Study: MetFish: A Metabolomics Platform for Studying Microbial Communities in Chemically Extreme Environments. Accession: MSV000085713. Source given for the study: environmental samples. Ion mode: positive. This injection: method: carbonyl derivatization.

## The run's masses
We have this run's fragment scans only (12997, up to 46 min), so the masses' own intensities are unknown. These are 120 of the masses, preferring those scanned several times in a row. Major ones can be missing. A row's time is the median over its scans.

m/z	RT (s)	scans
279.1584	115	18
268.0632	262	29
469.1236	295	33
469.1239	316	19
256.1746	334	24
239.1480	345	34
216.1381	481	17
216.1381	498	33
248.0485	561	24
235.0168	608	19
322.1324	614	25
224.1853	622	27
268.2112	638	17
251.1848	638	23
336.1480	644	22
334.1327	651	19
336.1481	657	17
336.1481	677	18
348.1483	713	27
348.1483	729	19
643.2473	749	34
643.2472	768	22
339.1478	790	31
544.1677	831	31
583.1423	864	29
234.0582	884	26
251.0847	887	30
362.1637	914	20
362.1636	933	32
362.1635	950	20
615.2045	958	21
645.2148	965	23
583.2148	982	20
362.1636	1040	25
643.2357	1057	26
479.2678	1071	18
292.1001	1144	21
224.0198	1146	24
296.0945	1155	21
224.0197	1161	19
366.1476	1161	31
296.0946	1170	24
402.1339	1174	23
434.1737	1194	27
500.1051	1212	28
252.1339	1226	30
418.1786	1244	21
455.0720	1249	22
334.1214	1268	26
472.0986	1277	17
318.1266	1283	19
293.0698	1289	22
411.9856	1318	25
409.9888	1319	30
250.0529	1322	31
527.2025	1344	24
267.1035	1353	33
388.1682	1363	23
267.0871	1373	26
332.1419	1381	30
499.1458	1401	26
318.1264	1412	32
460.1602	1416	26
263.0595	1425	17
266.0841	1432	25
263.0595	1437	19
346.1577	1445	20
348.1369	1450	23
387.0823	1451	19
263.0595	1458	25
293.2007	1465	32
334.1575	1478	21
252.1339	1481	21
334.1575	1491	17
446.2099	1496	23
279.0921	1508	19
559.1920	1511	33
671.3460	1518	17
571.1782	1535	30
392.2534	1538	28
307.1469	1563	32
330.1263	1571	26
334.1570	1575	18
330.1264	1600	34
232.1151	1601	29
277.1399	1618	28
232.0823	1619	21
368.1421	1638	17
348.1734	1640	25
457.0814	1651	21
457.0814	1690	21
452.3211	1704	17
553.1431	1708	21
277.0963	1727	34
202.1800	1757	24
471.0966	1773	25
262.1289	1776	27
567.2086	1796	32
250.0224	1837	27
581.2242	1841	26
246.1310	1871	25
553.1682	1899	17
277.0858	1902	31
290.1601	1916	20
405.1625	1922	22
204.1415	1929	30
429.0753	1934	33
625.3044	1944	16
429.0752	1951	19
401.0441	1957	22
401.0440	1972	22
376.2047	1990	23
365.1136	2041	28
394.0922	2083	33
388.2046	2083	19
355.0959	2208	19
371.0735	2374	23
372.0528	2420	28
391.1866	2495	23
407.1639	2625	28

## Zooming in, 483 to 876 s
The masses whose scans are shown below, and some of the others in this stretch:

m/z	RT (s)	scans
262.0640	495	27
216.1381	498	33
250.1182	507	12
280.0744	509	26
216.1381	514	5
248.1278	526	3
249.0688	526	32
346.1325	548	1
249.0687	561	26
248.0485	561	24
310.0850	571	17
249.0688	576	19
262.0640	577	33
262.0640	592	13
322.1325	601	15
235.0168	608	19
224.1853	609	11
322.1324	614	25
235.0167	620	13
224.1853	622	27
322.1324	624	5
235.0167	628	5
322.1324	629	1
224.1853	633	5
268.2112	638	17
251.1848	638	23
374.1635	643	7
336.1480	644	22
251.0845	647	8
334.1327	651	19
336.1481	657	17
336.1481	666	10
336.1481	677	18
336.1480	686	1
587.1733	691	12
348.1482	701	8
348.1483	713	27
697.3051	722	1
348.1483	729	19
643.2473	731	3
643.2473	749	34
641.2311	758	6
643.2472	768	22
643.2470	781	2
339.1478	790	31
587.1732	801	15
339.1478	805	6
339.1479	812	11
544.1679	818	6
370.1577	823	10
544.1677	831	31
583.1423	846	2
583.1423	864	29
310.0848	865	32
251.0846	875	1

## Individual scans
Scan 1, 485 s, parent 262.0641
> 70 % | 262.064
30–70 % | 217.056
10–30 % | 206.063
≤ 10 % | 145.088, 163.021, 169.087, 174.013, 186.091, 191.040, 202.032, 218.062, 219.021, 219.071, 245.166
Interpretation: Ion formula probably C12H12N3O2S+. Another ion of the same compound would help confirm this.

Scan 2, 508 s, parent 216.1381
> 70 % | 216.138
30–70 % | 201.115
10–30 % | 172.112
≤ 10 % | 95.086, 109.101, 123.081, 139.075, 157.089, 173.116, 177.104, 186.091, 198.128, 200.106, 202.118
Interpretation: C14H18NO+; most likely C14H17NO as [M+H]+. No structure assigned. Estimated probability 0.98.
Peaks: m/z 123.081 C8H11O+ (loss of C6H7N) | m/z 172.112 C12H14N+ (loss of C2H4O) | m/z 198.128 C14H16N+ (loss of H2O) | m/z 216.138 C14H18NO+ (precursor)

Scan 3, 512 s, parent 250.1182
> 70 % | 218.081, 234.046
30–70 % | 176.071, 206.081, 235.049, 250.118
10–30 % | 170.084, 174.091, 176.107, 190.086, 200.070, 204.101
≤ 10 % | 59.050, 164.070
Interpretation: C12H16N3O3+; most likely C12H15N3O3 as [M+H]+. No structure assigned.

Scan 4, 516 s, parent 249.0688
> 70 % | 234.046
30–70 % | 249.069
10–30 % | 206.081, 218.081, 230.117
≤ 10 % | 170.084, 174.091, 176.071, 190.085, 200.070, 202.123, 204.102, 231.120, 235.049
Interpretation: C12H13N2O2S+; most likely C12H12N2O2S as [M+H]+. No structure assigned. Estimated probability 0.87.
Peaks: m/z 176.071 C10H10NO2+ (loss of C2H3NS) | m/z 249.069 C12H13N2O2S+ (precursor)

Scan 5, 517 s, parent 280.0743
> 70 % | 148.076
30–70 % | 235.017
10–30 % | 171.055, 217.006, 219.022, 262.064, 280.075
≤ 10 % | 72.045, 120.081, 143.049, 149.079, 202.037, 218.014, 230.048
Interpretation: C12H14N3O3S+; most likely C12H13N3O3S as [M+H]+. No structure assigned. Estimated probability 0.96.
Peaks: m/z 72.045 C3H6NO+ | m/z 120.081 C8H10N+ | m/z 143.049 C10H7O+ | m/z 148.076 C9H10NO+ | m/z 171.055 C10H7N2O+ | m/z 219.022 C10H7N2O2S+ (loss of C2H7NO) | m/z 235.017 C10H7N2O3S+ (loss of C2H7N) | m/z 262.064 C12H12N3O2S+ (loss of H2O) | m/z 280.075 C12H14N3O3S+ (precursor)

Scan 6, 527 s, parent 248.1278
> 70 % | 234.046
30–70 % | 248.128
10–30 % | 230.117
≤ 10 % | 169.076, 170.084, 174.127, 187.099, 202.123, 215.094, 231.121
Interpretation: C14H18NO3+; most likely C14H17NO3 as [M+H]+. No structure assigned. Much of the strong signal is not assigned to this ion.

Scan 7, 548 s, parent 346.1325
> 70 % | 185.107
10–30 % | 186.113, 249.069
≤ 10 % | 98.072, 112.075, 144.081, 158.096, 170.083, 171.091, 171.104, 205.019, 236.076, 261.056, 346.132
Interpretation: Ion formula probably C16H20N5O2S+. Estimated probability 0.67.
Peaks: m/z 98.072 C4H8N3+ | m/z 185.107 C12H13N2+ | m/z 249.069 C12H13N2O2S+ (loss of C4H7N3) | m/z 346.132 C16H20N5O2S+ (precursor)

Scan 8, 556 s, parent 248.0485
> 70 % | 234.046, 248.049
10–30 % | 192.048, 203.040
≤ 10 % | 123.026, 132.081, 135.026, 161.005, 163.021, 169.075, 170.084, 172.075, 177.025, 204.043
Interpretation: Formula candidates: C11H10N3O2S+, score 0.84. If right, neutral C11H9N3O2S, [M+H]+. Assuming C11H10N3O2S+: assigned ions: 192.048 C10H10NOS+, 172.075 C11H10NO+.

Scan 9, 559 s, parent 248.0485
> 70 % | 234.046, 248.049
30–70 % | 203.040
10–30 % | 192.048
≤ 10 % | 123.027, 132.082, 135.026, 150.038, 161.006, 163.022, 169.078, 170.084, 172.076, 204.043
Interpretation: Level 4: C11H9N3O2S | [M+H]+.
Peaks: m/z 172.076 C11H10NO+ (loss of N2OS) | m/z 192.048 C10H10NOS+ (loss of CN2O) | m/z 248.049 C11H10N3O2S+ (precursor)

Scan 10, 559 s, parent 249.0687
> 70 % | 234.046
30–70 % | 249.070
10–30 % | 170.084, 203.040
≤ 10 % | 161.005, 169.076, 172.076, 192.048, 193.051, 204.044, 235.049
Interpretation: C12H13N2O2S+; most likely C12H12N2O2S as [M+H]+. No structure assigned. Estimated probability 0.73.
Peaks: m/z 192.048 C10H10NOS+ (loss of C2H3NO) | m/z 249.070 C12H13N2O2S+ (precursor)

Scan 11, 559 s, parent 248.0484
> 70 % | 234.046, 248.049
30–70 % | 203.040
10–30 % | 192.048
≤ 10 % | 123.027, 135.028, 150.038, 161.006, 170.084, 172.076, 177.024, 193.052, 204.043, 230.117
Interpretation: Level 4: C11H9N3O2S | [M+H]+.
Peaks: m/z 172.076 C11H10NO+ (loss of N2OS) | m/z 192.048 C10H10NOS+ (loss of CN2O) | m/z 248.049 C11H10N3O2S+ (precursor)

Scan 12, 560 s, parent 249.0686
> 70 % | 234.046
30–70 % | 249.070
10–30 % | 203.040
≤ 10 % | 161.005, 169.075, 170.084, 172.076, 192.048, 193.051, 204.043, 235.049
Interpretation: C12H13N2O2S+; most likely C12H12N2O2S as [M+H]+. No structure assigned. Estimated probability 0.73.
Peaks: m/z 192.048 C10H10NOS+ (loss of C2H3NO) | m/z 249.070 C12H13N2O2S+ (precursor)

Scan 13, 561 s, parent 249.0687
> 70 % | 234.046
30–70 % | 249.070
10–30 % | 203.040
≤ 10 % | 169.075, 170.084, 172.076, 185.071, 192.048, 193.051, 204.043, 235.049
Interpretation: C12H13N2O2S+; most likely C12H12N2O2S as [M+H]+. No structure assigned. Estimated probability 0.73.
Peaks: m/z 192.048 C10H10NOS+ (loss of C2H3NO) | m/z 249.070 C12H13N2O2S+ (precursor)

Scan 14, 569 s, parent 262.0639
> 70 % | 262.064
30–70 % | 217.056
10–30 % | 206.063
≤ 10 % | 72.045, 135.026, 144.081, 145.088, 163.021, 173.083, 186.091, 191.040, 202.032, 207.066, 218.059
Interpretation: Ion C12H12N3O2S+; neutral C12H11N3O2S, RDBE 9; structure open.
Peaks: m/z 163.021 C9H7OS+ (loss of C3H5N3O) | m/z 186.091 C12H12NO+ (loss of N2OS) | m/z 202.032 C11H8NOS+ (loss of CH4N2O) | m/z 206.063 C11H12NOS+ (loss of CN2O) | m/z 262.064 C12H12N3O2S+ (precursor)

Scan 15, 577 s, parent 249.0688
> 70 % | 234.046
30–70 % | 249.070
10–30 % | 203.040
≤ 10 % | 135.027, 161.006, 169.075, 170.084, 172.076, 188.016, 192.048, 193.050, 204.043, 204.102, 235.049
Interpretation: C12H13N2O2S+; most likely C12H12N2O2S as [M+H]+. No structure assigned. Estimated probability 0.73.
Peaks: m/z 192.048 C10H10NOS+ (loss of C2H3NO) | m/z 249.070 C12H13N2O2S+ (precursor)

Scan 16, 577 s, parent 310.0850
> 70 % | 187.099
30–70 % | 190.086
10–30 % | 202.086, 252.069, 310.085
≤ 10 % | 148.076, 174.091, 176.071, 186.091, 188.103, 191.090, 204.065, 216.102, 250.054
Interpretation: Ion formula probably C13H16N3O4S+. Estimated probability 0.55.
Peaks: m/z 176.071 C10H10NO2+ | m/z 186.091 C12H12NO+ | m/z 190.086 C11H12NO2+ | m/z 202.086 C12H12NO2+ | m/z 216.102 C13H14NO2+ (loss of H2N2O2S) | m/z 250.054 C12H12NO3S+ (loss of CH4N2O) | m/z 252.069 C12H14NO3S+ (loss of CH2N2O) | m/z 310.085 C13H16N3O4S+ (precursor)

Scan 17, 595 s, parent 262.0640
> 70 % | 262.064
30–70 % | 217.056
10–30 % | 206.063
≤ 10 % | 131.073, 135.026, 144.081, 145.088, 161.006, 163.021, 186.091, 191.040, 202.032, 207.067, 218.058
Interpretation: Formula candidates: C12H12N3O2S+, score 0.84. If right, neutral C12H11N3O2S, [M+H]+. Assuming C12H12N3O2S+: peaks explained: 206.063 C11H12NOS+, 202.032 C11H8NOS+, 186.091 C12H12NO+, 163.021 C9H7OS+.

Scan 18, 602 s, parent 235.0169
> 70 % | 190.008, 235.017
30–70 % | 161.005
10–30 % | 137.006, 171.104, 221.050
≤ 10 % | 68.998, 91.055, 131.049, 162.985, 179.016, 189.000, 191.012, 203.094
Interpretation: Ion formula probably C10H7N2O3S+.

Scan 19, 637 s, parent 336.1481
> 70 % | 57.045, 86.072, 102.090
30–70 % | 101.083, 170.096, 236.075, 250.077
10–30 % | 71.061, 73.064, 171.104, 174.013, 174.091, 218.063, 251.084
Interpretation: Ion formula probably C15H22N5O2S+. Estimated probability 0.76.
Peaks: m/z 57.045 C2H5N2+ | m/z 71.061 C3H7N2+ | m/z 73.064 C4H9O+ | m/z 86.072 C3H8N3+ | m/z 218.063 C12H12NOS+ | m/z 236.075 C12H14NO2S+ | m/z 250.077 C10H12N5OS+ (loss of C5H10O) | m/z 251.084 C12H15N2O2S+ (loss of C3H7N3)

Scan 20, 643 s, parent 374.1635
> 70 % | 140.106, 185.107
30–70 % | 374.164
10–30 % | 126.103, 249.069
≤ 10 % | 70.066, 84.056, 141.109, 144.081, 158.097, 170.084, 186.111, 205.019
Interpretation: Not annotated.

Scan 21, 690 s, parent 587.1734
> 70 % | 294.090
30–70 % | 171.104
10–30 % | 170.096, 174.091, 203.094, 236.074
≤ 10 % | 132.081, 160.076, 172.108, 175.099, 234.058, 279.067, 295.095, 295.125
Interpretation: The ion is C26H31N6O6S2+. Estimated probability 0.96.
Peaks: m/z 160.076 C10H10NO+ | m/z 236.074 C12H14NO2S+

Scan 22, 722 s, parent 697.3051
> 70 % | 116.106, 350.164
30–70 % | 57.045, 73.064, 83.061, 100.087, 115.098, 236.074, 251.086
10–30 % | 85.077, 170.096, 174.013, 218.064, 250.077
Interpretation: By mass alone: 85.077 C4H9N2+, 57.045 C2H5N2+.

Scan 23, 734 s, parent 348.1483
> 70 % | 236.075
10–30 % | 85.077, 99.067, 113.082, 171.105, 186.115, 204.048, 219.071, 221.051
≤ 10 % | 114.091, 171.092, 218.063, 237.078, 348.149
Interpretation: Ion formula probably C16H22N5O2S+. This scan alone may not settle the call. Estimated probability 0.72.
Peaks: m/z 85.077 C4H9N2+ | m/z 113.082 C4H9N4+ | m/z 204.048 C11H10NOS+ | m/z 218.063 C12H12NOS+ | m/z 219.071 C10H11N4S+ | m/z 221.051 C9H9N4OS+ | m/z 236.075 C12H14NO2S+ | m/z 348.149 C16H22N5O2S+ (precursor)

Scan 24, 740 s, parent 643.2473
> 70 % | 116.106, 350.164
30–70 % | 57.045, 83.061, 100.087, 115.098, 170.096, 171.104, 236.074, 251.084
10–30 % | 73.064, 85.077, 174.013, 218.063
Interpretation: By mass alone: 85.077 C4H9N2+, 57.045 C2H5N2+.

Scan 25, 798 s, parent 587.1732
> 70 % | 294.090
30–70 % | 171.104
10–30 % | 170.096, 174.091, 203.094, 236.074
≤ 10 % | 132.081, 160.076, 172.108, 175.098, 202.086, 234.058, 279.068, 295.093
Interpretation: The ion is C26H31N6O6S2+. Estimated probability 0.96. Likely class: Naphthalenes.
Peaks: m/z 160.076 C10H10NO+

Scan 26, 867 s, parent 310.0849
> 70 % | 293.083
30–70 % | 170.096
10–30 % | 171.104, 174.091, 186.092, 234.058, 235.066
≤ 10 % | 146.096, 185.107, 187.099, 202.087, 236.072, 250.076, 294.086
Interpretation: Probably not a sample metabolite as such: calcium adduct ion, CaC9H21N3O4Cl+. Estimated probability 0.51.

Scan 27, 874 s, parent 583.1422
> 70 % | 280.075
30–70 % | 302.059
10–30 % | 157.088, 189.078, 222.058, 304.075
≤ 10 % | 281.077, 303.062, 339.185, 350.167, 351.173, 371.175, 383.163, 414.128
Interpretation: Formula candidates: C24H27N2O15+, score 0.08.

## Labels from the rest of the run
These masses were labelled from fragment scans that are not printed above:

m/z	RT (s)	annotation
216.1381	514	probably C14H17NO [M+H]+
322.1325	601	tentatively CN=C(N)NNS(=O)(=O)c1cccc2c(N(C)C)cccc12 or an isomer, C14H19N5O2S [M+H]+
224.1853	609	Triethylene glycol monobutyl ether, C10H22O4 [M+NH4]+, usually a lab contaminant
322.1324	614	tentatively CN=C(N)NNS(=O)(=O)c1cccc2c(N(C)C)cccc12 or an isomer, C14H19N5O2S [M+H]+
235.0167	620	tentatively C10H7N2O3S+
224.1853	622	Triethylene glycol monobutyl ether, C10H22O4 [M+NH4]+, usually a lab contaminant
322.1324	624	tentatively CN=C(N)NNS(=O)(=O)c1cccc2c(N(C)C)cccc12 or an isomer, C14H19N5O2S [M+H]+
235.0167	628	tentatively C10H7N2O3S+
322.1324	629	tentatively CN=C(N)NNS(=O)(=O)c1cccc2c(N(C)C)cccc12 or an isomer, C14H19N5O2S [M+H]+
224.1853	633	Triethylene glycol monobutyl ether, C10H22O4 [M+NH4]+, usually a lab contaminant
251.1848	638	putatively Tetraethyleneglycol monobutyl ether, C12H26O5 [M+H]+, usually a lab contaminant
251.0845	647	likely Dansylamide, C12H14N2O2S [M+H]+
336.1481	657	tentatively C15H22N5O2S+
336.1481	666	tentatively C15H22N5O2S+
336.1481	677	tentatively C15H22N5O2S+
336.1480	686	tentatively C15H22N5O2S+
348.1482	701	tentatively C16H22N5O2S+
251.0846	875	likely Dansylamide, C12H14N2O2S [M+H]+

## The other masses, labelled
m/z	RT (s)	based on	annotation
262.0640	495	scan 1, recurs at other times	tentatively C12H12N3O2S+ (perhaps background, or a peak's tail)
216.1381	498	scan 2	probably C14H17NO [M+H]+
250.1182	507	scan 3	probably C12H15N3O3 [M+H]+
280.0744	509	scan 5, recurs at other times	probably C12H13N3O3S [M+H]+ (perhaps background, or a peak's tail)
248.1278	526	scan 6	probably C14H17NO3 [M+H]+ (the spectrum may be mixed)
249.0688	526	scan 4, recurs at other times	probably C12H12N2O2S [M+H]+ (perhaps background, or a peak's tail)
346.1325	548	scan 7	tentatively C16H20N5O2S+
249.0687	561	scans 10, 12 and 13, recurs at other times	probably C12H12N2O2S [M+H]+ (perhaps background, or a peak's tail)
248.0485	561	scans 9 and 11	probably C11H9N3O2S [M+H]+
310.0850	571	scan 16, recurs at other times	tentatively C13H16N3O4S+ (perhaps background, or a peak's tail)
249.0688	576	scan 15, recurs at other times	probably C12H12N2O2S [M+H]+ (perhaps background, or a peak's tail)
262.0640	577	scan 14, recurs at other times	C12H12N3O2S+ (perhaps background, or a peak's tail)
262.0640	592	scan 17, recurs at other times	unknown (perhaps background, or a peak's tail)
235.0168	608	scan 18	tentatively C10H7N2O3S+
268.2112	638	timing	probably [M+NH4]+ of the molecule that gives 251.1848 (putatively Tetraethyleneglycol monobutyl ether), usually a lab contaminant
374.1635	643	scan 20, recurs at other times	unknown (perhaps background, or a peak's tail)
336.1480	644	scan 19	tentatively C15H22N5O2S+
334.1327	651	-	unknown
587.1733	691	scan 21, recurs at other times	C26H31N6O6S2+ (perhaps background, or a peak's tail)
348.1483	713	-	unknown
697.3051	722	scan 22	unknown
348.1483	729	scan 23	tentatively C16H22N5O2S+
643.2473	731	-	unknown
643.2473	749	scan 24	unknown
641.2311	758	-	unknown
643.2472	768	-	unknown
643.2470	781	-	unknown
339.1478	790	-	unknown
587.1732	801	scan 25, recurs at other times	C26H31N6O6S2+ (perhaps background, or a peak's tail)
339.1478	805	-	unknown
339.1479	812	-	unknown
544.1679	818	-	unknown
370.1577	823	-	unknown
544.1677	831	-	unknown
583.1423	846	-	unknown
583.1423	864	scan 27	unknown
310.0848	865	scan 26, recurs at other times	probably a calcium adduct ion (perhaps background, or a peak's tail)

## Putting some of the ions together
- At 638 s, 2 masses probably come from one molecule, putatively Tetraethyleneglycol monobutyl ether (C12H26O5), usually a lab contaminant: 251.1848 [M+H]+ and 268.2112 [M+NH4]+.